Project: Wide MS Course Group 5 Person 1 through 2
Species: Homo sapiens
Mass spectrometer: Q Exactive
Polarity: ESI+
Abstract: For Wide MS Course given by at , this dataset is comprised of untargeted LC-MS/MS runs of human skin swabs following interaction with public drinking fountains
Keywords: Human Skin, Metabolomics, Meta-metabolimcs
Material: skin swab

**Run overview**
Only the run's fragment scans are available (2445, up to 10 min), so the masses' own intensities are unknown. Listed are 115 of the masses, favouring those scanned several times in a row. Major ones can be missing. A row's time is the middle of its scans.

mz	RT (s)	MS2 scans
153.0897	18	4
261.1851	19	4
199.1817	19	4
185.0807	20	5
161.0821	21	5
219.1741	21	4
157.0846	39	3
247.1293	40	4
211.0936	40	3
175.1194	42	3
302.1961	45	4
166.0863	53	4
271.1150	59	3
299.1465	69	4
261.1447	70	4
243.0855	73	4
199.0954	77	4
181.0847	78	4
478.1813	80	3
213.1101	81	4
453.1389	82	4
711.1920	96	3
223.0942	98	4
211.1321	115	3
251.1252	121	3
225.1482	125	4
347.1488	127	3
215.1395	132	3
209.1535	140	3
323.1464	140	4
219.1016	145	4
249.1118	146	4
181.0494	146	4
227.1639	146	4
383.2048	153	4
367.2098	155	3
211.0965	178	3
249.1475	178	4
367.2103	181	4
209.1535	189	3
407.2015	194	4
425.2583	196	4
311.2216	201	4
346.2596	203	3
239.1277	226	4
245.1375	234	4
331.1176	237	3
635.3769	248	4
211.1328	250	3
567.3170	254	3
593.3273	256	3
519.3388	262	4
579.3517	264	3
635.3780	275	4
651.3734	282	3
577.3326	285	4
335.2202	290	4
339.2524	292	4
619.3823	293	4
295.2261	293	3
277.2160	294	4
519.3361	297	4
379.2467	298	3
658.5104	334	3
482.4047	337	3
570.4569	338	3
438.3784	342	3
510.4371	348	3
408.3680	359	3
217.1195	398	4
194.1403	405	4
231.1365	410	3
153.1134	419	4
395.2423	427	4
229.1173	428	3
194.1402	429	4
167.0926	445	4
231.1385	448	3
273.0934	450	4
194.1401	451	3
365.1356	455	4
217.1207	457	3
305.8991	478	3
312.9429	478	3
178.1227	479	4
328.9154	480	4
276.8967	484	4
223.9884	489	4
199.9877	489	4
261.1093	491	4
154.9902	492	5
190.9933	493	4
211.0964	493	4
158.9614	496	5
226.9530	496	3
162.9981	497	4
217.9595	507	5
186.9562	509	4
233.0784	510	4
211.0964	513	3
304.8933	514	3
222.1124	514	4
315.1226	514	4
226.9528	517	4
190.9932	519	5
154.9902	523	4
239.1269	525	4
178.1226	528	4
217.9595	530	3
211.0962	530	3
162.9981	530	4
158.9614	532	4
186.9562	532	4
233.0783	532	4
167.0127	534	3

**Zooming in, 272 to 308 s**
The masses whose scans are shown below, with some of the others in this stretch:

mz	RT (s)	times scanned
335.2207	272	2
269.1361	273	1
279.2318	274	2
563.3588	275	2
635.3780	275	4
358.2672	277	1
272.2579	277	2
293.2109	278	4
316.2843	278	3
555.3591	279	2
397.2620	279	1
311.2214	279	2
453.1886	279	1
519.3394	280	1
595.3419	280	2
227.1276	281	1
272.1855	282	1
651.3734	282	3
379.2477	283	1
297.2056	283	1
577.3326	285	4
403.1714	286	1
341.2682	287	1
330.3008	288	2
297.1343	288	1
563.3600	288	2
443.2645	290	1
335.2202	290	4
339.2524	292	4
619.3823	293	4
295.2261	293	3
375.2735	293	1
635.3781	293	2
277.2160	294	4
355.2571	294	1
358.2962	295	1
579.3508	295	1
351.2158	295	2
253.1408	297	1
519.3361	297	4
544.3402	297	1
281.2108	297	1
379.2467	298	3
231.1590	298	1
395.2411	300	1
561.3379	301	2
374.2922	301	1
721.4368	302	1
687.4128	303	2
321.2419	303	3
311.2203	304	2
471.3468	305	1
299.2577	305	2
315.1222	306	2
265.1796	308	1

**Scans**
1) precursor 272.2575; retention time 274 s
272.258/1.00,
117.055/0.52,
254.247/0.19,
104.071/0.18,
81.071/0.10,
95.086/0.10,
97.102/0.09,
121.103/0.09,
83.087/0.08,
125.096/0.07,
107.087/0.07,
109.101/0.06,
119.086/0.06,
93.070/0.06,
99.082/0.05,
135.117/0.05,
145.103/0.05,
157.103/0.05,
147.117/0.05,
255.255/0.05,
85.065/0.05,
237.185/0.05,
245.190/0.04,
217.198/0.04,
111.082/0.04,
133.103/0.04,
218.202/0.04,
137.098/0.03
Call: Best ion formula, uncertain: C16H34NO2+. A better scan would help confirm this.

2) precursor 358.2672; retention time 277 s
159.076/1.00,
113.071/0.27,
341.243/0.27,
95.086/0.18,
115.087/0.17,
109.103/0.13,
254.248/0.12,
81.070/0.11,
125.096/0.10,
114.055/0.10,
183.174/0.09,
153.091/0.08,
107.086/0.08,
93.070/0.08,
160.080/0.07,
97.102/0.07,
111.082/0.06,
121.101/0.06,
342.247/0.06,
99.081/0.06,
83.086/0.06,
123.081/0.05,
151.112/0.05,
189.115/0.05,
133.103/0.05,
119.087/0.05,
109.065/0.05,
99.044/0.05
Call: [M+H]+ of C18H35N3O4; a weak lead is Citrulline-C12:0, CCCCCCCCCCCC(=O)NC(CCCNC(N)=O)C(=O)O or something close to it. The candidate was generated in silico.
Peaks: m/z 81.070 C6H9+; m/z 83.086 C6H11+; m/z 93.070 C7H9+; m/z 95.086 C7H11+; m/z 97.102 C7H13+; m/z 99.044 C5H7O2+; m/z 99.081 C6H11O+; m/z 107.086 C8H11+; m/z 109.065 C7H9O+; m/z 113.071 C5H9N2O+; m/z 114.055 C5H8NO2+; m/z 115.087 C5H11N2O+; m/z 121.101 C9H13+; m/z 151.112 C10H15O+; m/z 153.091 C9H13O2+; m/z 159.076 C6H11N2O3+; m/z 183.174 C12H23O+; m/z 254.248 C16H32NO+; m/z 341.243 C18H33N2O4+ (loss of NH3)

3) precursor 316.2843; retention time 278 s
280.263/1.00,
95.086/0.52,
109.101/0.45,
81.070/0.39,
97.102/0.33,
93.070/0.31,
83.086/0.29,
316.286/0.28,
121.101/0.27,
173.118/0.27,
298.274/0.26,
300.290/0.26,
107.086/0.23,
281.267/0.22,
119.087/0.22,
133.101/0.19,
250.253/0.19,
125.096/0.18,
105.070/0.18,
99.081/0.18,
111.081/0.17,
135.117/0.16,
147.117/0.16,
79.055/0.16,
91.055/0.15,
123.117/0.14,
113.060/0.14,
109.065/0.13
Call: Composition C18H38NO3+; not identified further.
Peaks: m/z 79.055 C6H7+; m/z 81.070 C6H9+; m/z 83.086 C6H11+; m/z 91.055 C7H7+; m/z 93.070 C7H9+; m/z 95.086 C7H11+; m/z 97.102 C7H13+; m/z 99.081 C6H11O+; m/z 105.070 C8H9+; m/z 107.086 C8H11+; m/z 109.065 C7H9O+; m/z 109.101 C8H13+; m/z 111.081 C7H11O+; m/z 113.060 C6H9O2+; m/z 121.101 C9H13+; m/z 123.117 C9H15+; m/z 133.101 C10H13+; m/z 135.117 C10H15+; m/z 147.117 C11H15+; m/z 173.118 C9H17O3+; m/z 250.253 C17H32N+; m/z 280.263 C18H34NO+ (loss of 2 H2O); m/z 298.274 C18H36NO2+ (loss of H2O); m/z 316.286 precursor

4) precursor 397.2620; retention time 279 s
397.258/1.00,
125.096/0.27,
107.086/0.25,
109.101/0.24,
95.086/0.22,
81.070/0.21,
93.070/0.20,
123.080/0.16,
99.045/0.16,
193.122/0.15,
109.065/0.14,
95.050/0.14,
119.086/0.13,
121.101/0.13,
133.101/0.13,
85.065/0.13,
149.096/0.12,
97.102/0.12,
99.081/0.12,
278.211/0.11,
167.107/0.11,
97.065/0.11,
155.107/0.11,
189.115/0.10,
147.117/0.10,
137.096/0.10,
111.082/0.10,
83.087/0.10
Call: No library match. No formula scored well. Fragments with one fitting formula: 147.117 C11H15+, 133.101 C10H13+, 121.101 C9H13+, 119.086 C9H11+, 109.101 C8H13+, 109.065 C7H9O+, 107.086 C8H11+, 99.081 C6H11O+, 99.045 C5H7O2+, 97.102 C7H13+, 97.065 C6H9O+, 95.086 C7H11+, 95.050 C6H7O+, 93.070 C7H9+, 85.065 C5H9O+, 81.070 C6H9+.

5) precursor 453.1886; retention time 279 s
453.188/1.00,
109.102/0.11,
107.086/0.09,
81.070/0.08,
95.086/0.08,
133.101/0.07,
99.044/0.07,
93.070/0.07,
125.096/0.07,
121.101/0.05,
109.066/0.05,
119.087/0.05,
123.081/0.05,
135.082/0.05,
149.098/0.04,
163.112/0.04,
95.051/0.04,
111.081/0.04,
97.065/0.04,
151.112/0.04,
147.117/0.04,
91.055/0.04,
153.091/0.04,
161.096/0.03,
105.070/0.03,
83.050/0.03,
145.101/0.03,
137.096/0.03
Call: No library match. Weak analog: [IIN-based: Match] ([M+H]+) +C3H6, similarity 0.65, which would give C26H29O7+. No formula scored well. Fragments with one fitting formula: 151.112 C10H15O+, 147.117 C11H15+, 145.101 C11H13+, 137.096 C9H13O+, 133.101 C10H13+, 121.101 C9H13+, 111.081 C7H11O+, 109.102 C8H13+, 107.086 C8H11+, 105.070 C8H9+, 99.044 C5H7O2+, 97.065 C6H9O+, 95.086 C7H11+, 93.070 C7H9+, 91.055 C7H7+, 83.050 C5H7O+, 81.070 C6H9+. Possible markers: 91.055 (benzyl or tropylium).

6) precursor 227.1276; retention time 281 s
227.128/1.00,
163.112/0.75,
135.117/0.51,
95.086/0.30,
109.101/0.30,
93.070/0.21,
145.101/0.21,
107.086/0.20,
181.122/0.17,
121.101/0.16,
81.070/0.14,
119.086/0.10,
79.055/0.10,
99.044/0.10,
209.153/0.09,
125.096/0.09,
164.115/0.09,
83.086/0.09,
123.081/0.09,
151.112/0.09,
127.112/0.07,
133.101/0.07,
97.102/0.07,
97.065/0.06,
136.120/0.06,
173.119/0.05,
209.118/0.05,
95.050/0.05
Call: Composition C12H19O4+; not identified further.
Peaks: m/z 79.055 C6H7+; m/z 81.070 C6H9+; m/z 83.086 C6H11+; m/z 93.070 C7H9+; m/z 95.050 C6H7O+; m/z 95.086 C7H11+; m/z 97.065 C6H9O+; m/z 97.102 C7H13+; m/z 99.044 C5H7O2+; m/z 107.086 C8H11+; m/z 109.101 C8H13+; m/z 119.086 C9H11+; m/z 121.101 C9H13+; m/z 127.112 C8H15O+; m/z 133.101 C10H13+ (loss of C2H6O4); m/z 135.117 C10H15+ (loss of C2H4O4); m/z 145.101 C11H13+; m/z 151.112 C10H15O+ (loss of C2H4O3); m/z 163.112 C11H15O+ (loss of CH2O2 + H2O); m/z 181.122 C11H17O2+ (loss of CH2O2); m/z 209.118 C12H17O3+ (loss of H2O); m/z 227.128 precursor

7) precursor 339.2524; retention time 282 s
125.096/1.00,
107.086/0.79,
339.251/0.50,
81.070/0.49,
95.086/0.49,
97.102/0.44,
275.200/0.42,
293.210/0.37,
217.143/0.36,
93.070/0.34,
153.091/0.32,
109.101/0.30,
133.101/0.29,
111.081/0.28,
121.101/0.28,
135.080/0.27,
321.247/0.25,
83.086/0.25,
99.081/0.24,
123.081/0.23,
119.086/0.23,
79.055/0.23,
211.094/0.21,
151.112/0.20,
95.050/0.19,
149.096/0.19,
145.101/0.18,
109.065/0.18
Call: Ion C20H35O4+, likely [M+H]+ of C20H34O4; structure open.
Peaks: m/z 79.055 C6H7+; m/z 81.070 C6H9+; m/z 83.086 C6H11+; m/z 93.070 C7H9+; m/z 95.050 C6H7O+; m/z 95.086 C7H11+; m/z 97.102 C7H13+; m/z 99.081 C6H11O+; m/z 107.086 C8H11+; m/z 109.065 C7H9O+; m/z 109.101 C8H13+; m/z 111.081 C7H11O+; m/z 119.086 C9H11+; m/z 121.101 C9H13+; m/z 133.101 C10H13+; m/z 135.080 C9H11O+; m/z 145.101 C11H13+; m/z 149.096 C10H13O+; m/z 151.112 C10H15O+; m/z 153.091 C9H13O2+; m/z 217.143 C11H21O4+; m/z 275.200 C18H27O2+; m/z 293.210 C18H29O3+ (loss of C2H6O); m/z 339.251 precursor

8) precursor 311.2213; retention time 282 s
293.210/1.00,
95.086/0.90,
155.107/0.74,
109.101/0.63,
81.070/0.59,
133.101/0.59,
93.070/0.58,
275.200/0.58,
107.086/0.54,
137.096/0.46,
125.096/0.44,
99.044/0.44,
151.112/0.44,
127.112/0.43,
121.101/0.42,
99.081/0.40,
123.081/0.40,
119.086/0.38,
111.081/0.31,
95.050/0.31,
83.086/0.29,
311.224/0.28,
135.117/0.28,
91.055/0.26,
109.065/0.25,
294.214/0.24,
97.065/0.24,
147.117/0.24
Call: Composition C18H31O4+; not identified further.
Peaks: m/z 81.070 C6H9+; m/z 83.086 C6H11+; m/z 91.055 C7H7+; m/z 93.070 C7H9+; m/z 95.050 C6H7O+; m/z 95.086 C7H11+; m/z 97.065 C6H9O+; m/z 99.044 C5H7O2+; m/z 99.081 C6H11O+; m/z 107.086 C8H11+; m/z 109.065 C7H9O+; m/z 109.101 C8H13+; m/z 111.081 C7H11O+; m/z 119.086 C9H11+; m/z 121.101 C9H13+; m/z 127.112 C8H15O+; m/z 133.101 C10H13+; m/z 135.117 C10H15+; m/z 137.096 C9H13O+; m/z 147.117 C11H15+; m/z 151.112 C10H15O+; m/z 155.107 C9H15O2+; m/z 275.200 C18H27O2+ (loss of 2 H2O); m/z 293.210 C18H29O3+ (loss of H2O); m/z 311.224 precursor

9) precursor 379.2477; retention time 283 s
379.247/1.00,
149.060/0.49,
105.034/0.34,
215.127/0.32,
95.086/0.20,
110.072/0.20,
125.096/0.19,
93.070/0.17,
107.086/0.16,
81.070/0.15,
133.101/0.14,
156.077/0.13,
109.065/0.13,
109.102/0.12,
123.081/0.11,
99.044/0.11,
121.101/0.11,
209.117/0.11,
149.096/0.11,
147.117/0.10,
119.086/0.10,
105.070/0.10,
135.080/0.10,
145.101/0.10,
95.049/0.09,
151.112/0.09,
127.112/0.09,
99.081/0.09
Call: Composition C22H35O5+; not identified further.
Peaks: m/z 81.070 C6H9+; m/z 93.070 C7H9+; m/z 95.049 C6H7O+; m/z 95.086 C7H11+; m/z 99.044 C5H7O2+; m/z 99.081 C6H11O+; m/z 105.034 C7H5O+; m/z 105.070 C8H9+; m/z 107.086 C8H11+; m/z 109.065 C7H9O+; m/z 109.102 C8H13+; m/z 119.086 C9H11+; m/z 121.101 C9H13+; m/z 127.112 C8H15O+; m/z 133.101 C10H13+; m/z 135.080 C9H11O+; m/z 145.101 C11H13+; m/z 147.117 C11H15+; m/z 149.060 C9H9O2+; m/z 149.096 C10H13O+; m/z 151.112 C10H15O+; m/z 209.117 C12H17O3+; m/z 215.127 C11H19O4+; m/z 379.247 precursor

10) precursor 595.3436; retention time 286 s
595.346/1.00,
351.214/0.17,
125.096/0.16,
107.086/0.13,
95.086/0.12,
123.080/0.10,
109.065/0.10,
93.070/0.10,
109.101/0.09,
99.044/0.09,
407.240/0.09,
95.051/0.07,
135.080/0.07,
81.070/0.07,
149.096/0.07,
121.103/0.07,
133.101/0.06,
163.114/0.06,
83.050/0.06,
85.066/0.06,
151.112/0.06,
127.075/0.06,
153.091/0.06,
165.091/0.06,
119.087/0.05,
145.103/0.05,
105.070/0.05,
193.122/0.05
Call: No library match. No formula scored well. Fragments with one fitting formula: 135.080 C9H11O+, 133.101 C10H13+, 127.075 C7H11O2+, 109.101 C8H13+, 109.065 C7H9O+, 107.086 C8H11+, 105.070 C8H9+, 99.044 C5H7O2+, 95.086 C7H11+, 93.070 C7H9+, 83.050 C5H7O+, 81.070 C6H9+.

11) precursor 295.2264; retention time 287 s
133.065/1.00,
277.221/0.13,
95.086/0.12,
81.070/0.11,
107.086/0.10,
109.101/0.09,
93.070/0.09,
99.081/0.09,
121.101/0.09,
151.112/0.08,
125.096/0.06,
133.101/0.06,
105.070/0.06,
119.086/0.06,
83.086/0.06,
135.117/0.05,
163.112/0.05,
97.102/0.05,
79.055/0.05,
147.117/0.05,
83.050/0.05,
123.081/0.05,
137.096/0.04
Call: Ion C18H31O3+, likely [M+H]+ of C18H30O3; structure open.
Peaks: m/z 79.055 C6H7+; m/z 81.070 C6H9+; m/z 83.050 C5H7O+; m/z 83.086 C6H11+; m/z 93.070 C7H9+; m/z 95.086 C7H11+; m/z 97.102 C7H13+; m/z 99.081 C6H11O+; m/z 105.070 C8H9+; m/z 107.086 C8H11+; m/z 109.101 C8H13+; m/z 119.086 C9H11+; m/z 121.101 C9H13+; m/z 133.065 C9H9O+; m/z 133.101 C10H13+; m/z 135.117 C10H15+; m/z 137.096 C9H13O+; m/z 147.117 C11H15+; m/z 151.112 C10H15O+; m/z 163.112 C11H15O+

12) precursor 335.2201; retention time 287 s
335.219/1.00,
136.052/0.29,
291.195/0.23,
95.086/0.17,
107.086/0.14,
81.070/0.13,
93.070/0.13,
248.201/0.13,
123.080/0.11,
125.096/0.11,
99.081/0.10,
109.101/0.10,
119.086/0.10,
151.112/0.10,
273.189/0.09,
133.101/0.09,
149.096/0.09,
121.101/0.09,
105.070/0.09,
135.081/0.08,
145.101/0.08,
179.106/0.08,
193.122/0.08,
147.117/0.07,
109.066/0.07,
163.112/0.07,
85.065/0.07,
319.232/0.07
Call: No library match. No formula scored well. Fragments with one fitting formula: 163.112 C11H15O+, 147.117 C11H15+, 145.101 C11H13+, 135.081 C9H11O+, 133.101 C10H13+, 121.101 C9H13+, 119.086 C9H11+, 109.101 C8H13+, 107.086 C8H11+, 105.070 C8H9+, 99.081 C6H11O+, 95.086 C7H11+, 93.070 C7H9+, 85.065 C5H9O+, 81.070 C6H9+.

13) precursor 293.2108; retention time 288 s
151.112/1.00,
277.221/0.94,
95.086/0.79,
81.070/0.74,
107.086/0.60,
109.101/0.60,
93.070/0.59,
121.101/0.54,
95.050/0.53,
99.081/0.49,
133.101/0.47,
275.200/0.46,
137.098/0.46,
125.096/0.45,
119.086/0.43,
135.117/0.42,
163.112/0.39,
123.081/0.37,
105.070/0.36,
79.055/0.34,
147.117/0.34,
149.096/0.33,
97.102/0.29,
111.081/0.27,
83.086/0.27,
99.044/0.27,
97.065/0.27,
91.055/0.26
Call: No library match. No formula scored well. Precursor loses H2O to 275.200. Fragments with one fitting formula: 147.117 C11H15+, 135.117 C10H15+, 133.101 C10H13+, 121.101 C9H13+, 119.086 C9H11+, 111.081 C7H11O+, 109.101 C8H13+, 107.086 C8H11+, 105.070 C8H9+, 99.081 C6H11O+, 99.044 C5H7O2+, 97.102 C7H13+, 97.065 C6H9O+, 95.086 C7H11+, 95.050 C6H7O+, 93.070 C7H9+, 91.055 C7H7+, 83.086 C6H11+, 81.070 C6H9+, 79.055 C6H7+. Possible markers: 91.055 (benzyl or tropylium).

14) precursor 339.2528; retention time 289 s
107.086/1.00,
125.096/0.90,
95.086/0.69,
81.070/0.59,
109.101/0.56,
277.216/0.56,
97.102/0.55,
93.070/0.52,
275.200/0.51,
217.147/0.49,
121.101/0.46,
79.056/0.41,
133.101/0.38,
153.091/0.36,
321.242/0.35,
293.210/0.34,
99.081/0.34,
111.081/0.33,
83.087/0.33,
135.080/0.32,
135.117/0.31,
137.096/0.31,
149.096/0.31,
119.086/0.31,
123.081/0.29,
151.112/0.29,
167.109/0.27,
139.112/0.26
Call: Ion C20H35O4+, likely [M+H]+ of C20H34O4; structure open.
Peaks: m/z 81.070 C6H9+; m/z 93.070 C7H9+; m/z 95.086 C7H11+; m/z 97.102 C7H13+; m/z 99.081 C6H11O+; m/z 107.086 C8H11+; m/z 109.101 C8H13+; m/z 111.081 C7H11O+; m/z 119.086 C9H11+; m/z 121.101 C9H13+; m/z 133.101 C10H13+; m/z 135.080 C9H11O+; m/z 135.117 C10H15+; m/z 137.096 C9H13O+; m/z 139.112 C9H15O+; m/z 149.096 C10H13O+; m/z 151.112 C10H15O+; m/z 153.091 C9H13O2+; m/z 275.200 C18H27O2+; m/z 277.216 C18H29O2+ (loss of C2H6O2); m/z 293.210 C18H29O3+ (loss of C2H6O); m/z 321.242 C20H33O3+ (loss of H2O)

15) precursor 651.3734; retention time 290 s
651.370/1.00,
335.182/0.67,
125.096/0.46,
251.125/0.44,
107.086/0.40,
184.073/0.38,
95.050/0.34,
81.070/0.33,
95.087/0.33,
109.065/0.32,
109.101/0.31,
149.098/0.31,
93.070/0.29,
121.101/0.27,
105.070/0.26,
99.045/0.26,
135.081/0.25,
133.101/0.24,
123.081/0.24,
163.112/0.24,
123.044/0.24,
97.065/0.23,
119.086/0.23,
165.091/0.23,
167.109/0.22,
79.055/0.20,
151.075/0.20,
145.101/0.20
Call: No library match. No formula scored well. Fragments with one fitting formula: 145.101 C11H13+, 135.081 C9H11O+, 133.101 C10H13+, 121.101 C9H13+, 119.086 C9H11+, 109.101 C8H13+, 109.065 C7H9O+, 107.086 C8H11+, 105.070 C8H9+, 99.045 C5H7O2+, 97.065 C6H9O+, 95.050 C6H7O+, 93.070 C7H9+, 81.070 C6H9+, 79.055 C6H7+.

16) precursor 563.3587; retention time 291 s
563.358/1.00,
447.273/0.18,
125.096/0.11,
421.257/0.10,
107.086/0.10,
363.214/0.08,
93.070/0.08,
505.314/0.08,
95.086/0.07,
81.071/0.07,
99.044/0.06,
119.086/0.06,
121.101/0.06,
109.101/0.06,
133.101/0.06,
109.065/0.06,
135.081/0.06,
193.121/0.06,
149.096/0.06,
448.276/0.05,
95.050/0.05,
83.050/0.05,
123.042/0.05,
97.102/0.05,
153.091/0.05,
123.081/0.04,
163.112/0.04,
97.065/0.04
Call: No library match. Candidate ion formulas, none certain: C32H51O8+ 0.55. Assuming C32H51O8+: peaks explained: 505.314 C29H45O7+, 447.273 C26H39O6+, 421.257 C24H37O6+, 163.112 C11H15O+, 153.091 C9H13O2+, 149.096 C10H13O+, 135.081 C9H11O+, 133.101 C10H13+, 121.101 C9H13+, 119.086 C9H11+, 109.101 C8H13+, 109.065 C7H9O+, 107.086 C8H11+, 99.044 C5H7O2+, 97.102 C7H13+, 97.065 C6H9O+, 95.086 C7H11+, 95.050 C6H7O+, 93.070 C7H9+, 83.050 C5H7O+, 81.071 C6H9+.

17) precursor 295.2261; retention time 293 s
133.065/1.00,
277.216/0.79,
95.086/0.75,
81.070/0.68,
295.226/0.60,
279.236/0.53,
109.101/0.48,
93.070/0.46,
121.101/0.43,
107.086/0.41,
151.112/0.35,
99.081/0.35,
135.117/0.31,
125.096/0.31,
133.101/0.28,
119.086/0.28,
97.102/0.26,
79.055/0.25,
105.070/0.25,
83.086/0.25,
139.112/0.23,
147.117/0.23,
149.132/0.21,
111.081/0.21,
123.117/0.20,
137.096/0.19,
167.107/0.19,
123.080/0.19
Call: Composition C18H31O3+; not identified further.
Peaks: m/z 79.055 C6H7+; m/z 81.070 C6H9+; m/z 83.086 C6H11+; m/z 93.070 C7H9+; m/z 95.086 C7H11+; m/z 97.102 C7H13+; m/z 99.081 C6H11O+; m/z 105.070 C8H9+; m/z 107.086 C8H11+; m/z 109.101 C8H13+; m/z 111.081 C7H11O+; m/z 119.086 C9H11+; m/z 121.101 C9H13+; m/z 123.117 C9H15+; m/z 133.065 C9H9O+; m/z 133.101 C10H13+; m/z 135.117 C10H15+; m/z 137.096 C9H13O+; m/z 139.112 C9H15O+; m/z 147.117 C11H15+; m/z 149.132 C11H17+; m/z 151.112 C10H15O+; m/z 167.107 C10H15O2+; m/z 277.216 C18H29O2+ (loss of H2O); m/z 295.226 precursor

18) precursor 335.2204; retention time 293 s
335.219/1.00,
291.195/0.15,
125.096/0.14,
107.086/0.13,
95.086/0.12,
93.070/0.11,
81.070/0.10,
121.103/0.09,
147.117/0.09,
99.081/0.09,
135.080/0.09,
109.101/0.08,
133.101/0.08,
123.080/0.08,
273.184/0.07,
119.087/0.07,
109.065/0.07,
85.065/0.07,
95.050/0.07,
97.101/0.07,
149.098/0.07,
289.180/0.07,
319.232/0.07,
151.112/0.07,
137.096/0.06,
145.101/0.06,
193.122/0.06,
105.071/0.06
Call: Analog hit: FA 18:3;O2 | [M+H-H2O]+ | delta +42.0106 | +C2H2O. Ion formula C20H31O4+. The link is tentative.
Peaks: m/z 81.070 C6H9+; m/z 85.065 C5H9O+; m/z 93.070 C7H9+; m/z 95.050 C6H7O+; m/z 95.086 C7H11+; m/z 97.101 C7H13+; m/z 107.086 C8H11+; m/z 109.065 C7H9O+; m/z 109.101 C8H13+; m/z 133.101 C10H13+; m/z 135.080 C9H11O+; m/z 137.096 C9H13O+; m/z 145.101 C11H13+; m/z 147.117 C11H15+; m/z 151.112 C10H15O+; m/z 193.122 C12H17O2+; m/z 335.219 precursor

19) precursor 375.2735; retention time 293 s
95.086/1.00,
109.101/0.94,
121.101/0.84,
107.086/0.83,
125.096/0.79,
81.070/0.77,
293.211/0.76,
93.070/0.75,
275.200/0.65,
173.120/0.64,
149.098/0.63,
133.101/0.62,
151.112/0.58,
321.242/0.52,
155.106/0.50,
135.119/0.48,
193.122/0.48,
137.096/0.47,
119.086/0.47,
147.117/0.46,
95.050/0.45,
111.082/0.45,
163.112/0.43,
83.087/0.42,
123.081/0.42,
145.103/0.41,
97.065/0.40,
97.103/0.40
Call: Ion C20H39O6+, likely [M+H]+ of C20H38O6; structure open.
Peaks: m/z 81.070 C6H9+; m/z 93.070 C7H9+; m/z 95.050 C6H7O+; m/z 95.086 C7H11+; m/z 97.065 C6H9O+; m/z 107.086 C8H11+; m/z 109.101 C8H13+; m/z 119.086 C9H11+; m/z 121.101 C9H13+; m/z 133.101 C10H13+; m/z 137.096 C9H13O+; m/z 147.117 C11H15+; m/z 151.112 C10H15O+; m/z 155.106 C9H15O2+; m/z 163.112 C11H15O+; m/z 193.122 C12H17O2+; m/z 275.200 C18H27O2+; m/z 293.211 C18H29O3+; m/z 321.242 C20H33O3+ (loss of 3 H2O)

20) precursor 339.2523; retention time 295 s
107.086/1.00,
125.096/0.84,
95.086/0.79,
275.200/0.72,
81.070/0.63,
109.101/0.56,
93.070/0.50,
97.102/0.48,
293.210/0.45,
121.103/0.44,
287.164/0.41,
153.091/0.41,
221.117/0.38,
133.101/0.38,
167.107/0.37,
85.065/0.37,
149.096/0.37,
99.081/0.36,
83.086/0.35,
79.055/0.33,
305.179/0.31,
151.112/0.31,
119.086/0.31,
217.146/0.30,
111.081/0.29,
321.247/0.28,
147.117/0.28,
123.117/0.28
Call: Comes out with scan 19, and together they fit one molecule, C20H38O6, as [M+H]+ there and [M+H-2H2O]+ here. That would make the ion C20H35O4+.
Peaks: m/z 79.055 C6H7+; m/z 81.070 C6H9+; m/z 83.086 C6H11+; m/z 85.065 C5H9O+; m/z 93.070 C7H9+; m/z 95.086 C7H11+; m/z 97.102 C7H13+; m/z 99.081 C6H11O+; m/z 107.086 C8H11+; m/z 109.101 C8H13+; m/z 111.081 C7H11O+; m/z 119.086 C9H11+; m/z 123.117 C9H15+; m/z 133.101 C10H13+; m/z 147.117 C11H15+; m/z 149.096 C10H13O+; m/z 151.112 C10H15O+; m/z 153.091 C9H13O2+; m/z 167.107 C10H15O2+; m/z 275.200 C18H27O2+; m/z 293.210 C18H29O3+ (loss of C2H6O)

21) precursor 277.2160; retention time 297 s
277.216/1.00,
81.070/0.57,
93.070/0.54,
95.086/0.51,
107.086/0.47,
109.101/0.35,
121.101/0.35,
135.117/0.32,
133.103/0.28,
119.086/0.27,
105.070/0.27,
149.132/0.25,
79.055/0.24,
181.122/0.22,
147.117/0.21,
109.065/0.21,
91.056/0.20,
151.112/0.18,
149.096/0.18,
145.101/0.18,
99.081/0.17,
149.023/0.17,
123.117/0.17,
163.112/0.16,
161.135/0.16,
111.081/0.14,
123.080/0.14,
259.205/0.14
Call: Comes out with scan 11, and the two masses fit one molecule, C18H30O3, as [M+H]+ there and [M+H-H2O]+ here. So this ion is probably C18H29O2+.
Peaks: m/z 79.055 C6H7+; m/z 81.070 C6H9+; m/z 93.070 C7H9+; m/z 95.086 C7H11+; m/z 99.081 C6H11O+; m/z 105.070 C8H9+; m/z 107.086 C8H11+; m/z 109.065 C7H9O+; m/z 109.101 C8H13+; m/z 111.081 C7H11O+; m/z 119.086 C9H11+; m/z 121.101 C9H13+; m/z 123.117 C9H15+; m/z 135.117 C10H15+; m/z 145.101 C11H13+; m/z 147.117 C11H15+; m/z 149.096 C10H13O+; m/z 149.132 C11H17+; m/z 151.112 C10H15O+; m/z 163.112 C11H15O+; m/z 181.122 C11H17O2+ (loss of C7H12); m/z 259.205 C18H27O+ (loss of H2O); m/z 277.216 precursor

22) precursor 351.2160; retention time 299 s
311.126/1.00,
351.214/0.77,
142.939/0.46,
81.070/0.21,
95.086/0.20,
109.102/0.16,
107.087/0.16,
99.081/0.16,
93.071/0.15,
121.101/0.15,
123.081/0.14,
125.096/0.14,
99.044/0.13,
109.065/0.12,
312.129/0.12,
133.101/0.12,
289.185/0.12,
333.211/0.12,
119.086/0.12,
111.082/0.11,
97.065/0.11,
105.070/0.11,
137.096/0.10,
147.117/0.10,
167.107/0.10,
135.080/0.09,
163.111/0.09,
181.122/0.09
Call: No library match. No formula scored well. Fragments with one fitting formula: 147.117 C11H15+, 137.096 C9H13O+, 135.080 C9H11O+, 133.101 C10H13+, 121.101 C9H13+, 119.086 C9H11+, 109.102 C8H13+, 109.065 C7H9O+, 105.070 C8H9+, 99.081 C6H11O+, 99.044 C5H7O2+, 97.065 C6H9O+, 95.086 C7H11+, 81.070 C6H9+.

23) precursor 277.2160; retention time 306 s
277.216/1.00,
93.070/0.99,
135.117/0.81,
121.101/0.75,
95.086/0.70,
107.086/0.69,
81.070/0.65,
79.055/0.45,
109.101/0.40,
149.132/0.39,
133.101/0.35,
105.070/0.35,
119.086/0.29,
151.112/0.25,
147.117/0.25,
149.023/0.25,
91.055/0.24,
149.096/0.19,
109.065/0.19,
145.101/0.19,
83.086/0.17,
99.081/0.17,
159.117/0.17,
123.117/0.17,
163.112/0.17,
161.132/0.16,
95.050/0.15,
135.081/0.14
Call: This mass peaks at the same time as that of scan 11, and together they fit one molecule, C18H30O3, as [M+H]+ there and [M+H-H2O]+ here. The ion is then C18H29O2+.
Peaks: m/z 79.055 C6H7+; m/z 81.070 C6H9+; m/z 83.086 C6H11+; m/z 91.055 C7H7+; m/z 93.070 C7H9+; m/z 95.050 C6H7O+; m/z 95.086 C7H11+; m/z 99.081 C6H11O+; m/z 105.070 C8H9+; m/z 107.086 C8H11+; m/z 109.065 C7H9O+; m/z 109.101 C8H13+; m/z 119.086 C9H11+; m/z 121.101 C9H13+; m/z 123.117 C9H15+; m/z 133.101 C10H13+; m/z 135.081 C9H11O+; m/z 135.117 C10H15+; m/z 145.101 C11H13+; m/z 147.117 C11H15+; m/z 149.096 C10H13O+; m/z 149.132 C11H17+; m/z 151.112 C10H15O+; m/z 159.117 C12H15+; m/z 161.132 C12H17+; m/z 163.112 C11H15O+; m/z 277.216 precursor

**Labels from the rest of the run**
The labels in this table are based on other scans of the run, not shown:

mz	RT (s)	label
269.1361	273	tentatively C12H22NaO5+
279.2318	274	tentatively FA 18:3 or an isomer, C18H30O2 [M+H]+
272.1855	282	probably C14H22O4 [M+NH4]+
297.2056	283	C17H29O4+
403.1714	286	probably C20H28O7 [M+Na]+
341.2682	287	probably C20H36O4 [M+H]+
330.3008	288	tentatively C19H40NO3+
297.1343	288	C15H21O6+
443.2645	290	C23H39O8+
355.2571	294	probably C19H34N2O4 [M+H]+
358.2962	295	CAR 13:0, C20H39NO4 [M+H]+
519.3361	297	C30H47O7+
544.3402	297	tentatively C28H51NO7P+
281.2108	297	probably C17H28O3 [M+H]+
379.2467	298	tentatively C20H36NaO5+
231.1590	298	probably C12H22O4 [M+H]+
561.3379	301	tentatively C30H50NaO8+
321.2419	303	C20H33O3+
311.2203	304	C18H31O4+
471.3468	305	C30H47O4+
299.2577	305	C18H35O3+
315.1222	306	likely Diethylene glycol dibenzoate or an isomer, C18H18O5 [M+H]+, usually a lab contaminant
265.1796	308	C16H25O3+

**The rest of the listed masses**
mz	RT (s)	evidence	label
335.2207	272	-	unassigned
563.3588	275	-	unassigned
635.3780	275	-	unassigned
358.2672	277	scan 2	tentatively Citrulline-C12:0 or an isomer, C18H35N3O4 [M+H]+
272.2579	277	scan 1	tentatively C16H34NO2+
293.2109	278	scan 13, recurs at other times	unassigned (perhaps background, or a peak's tail)
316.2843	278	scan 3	C18H38NO3+
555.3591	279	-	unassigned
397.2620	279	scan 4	unassigned
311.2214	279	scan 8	C18H31O4+
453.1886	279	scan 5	unassigned
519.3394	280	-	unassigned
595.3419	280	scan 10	unassigned
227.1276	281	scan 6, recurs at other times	C12H19O4+ (perhaps background, or a peak's tail)
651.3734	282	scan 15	unassigned
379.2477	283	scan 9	C22H35O5+
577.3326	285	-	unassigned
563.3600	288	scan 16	unassigned
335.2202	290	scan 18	C20H31O4+
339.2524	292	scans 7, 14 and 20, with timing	probably [M+H-2H2O]+ of the molecule that gives 375.2735 (C20H38O6)
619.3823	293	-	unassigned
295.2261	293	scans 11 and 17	probably C18H30O3 [M+H]+
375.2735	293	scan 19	probably C20H38O6 [M+H]+
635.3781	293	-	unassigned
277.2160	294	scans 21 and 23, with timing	probably [M+H-H2O]+ of the molecule that gives 295.2261 (C18H30O3)
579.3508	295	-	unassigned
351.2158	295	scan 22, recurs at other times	unassigned (perhaps background, or a peak's tail)
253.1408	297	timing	probably [M+Na]+ of the molecule that gives 231.1590 (C12H22O4)
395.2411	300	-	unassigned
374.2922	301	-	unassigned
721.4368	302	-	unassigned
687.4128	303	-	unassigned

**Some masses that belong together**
- At 293 s, 2 masses probably come from one molecule, C18H30O3: 295.2261 [M+H]+ and 277.2160 [M+H-H2O]+.
- At 293 s, 2 masses probably come from one molecule, C20H38O6: 375.2735 [M+H]+ and 339.2524 [M+H-2H2O]+.
- At 298 s, 2 masses probably come from one molecule, C12H22O4: 231.1590 [M+H]+ and 253.1408 [M+Na]+.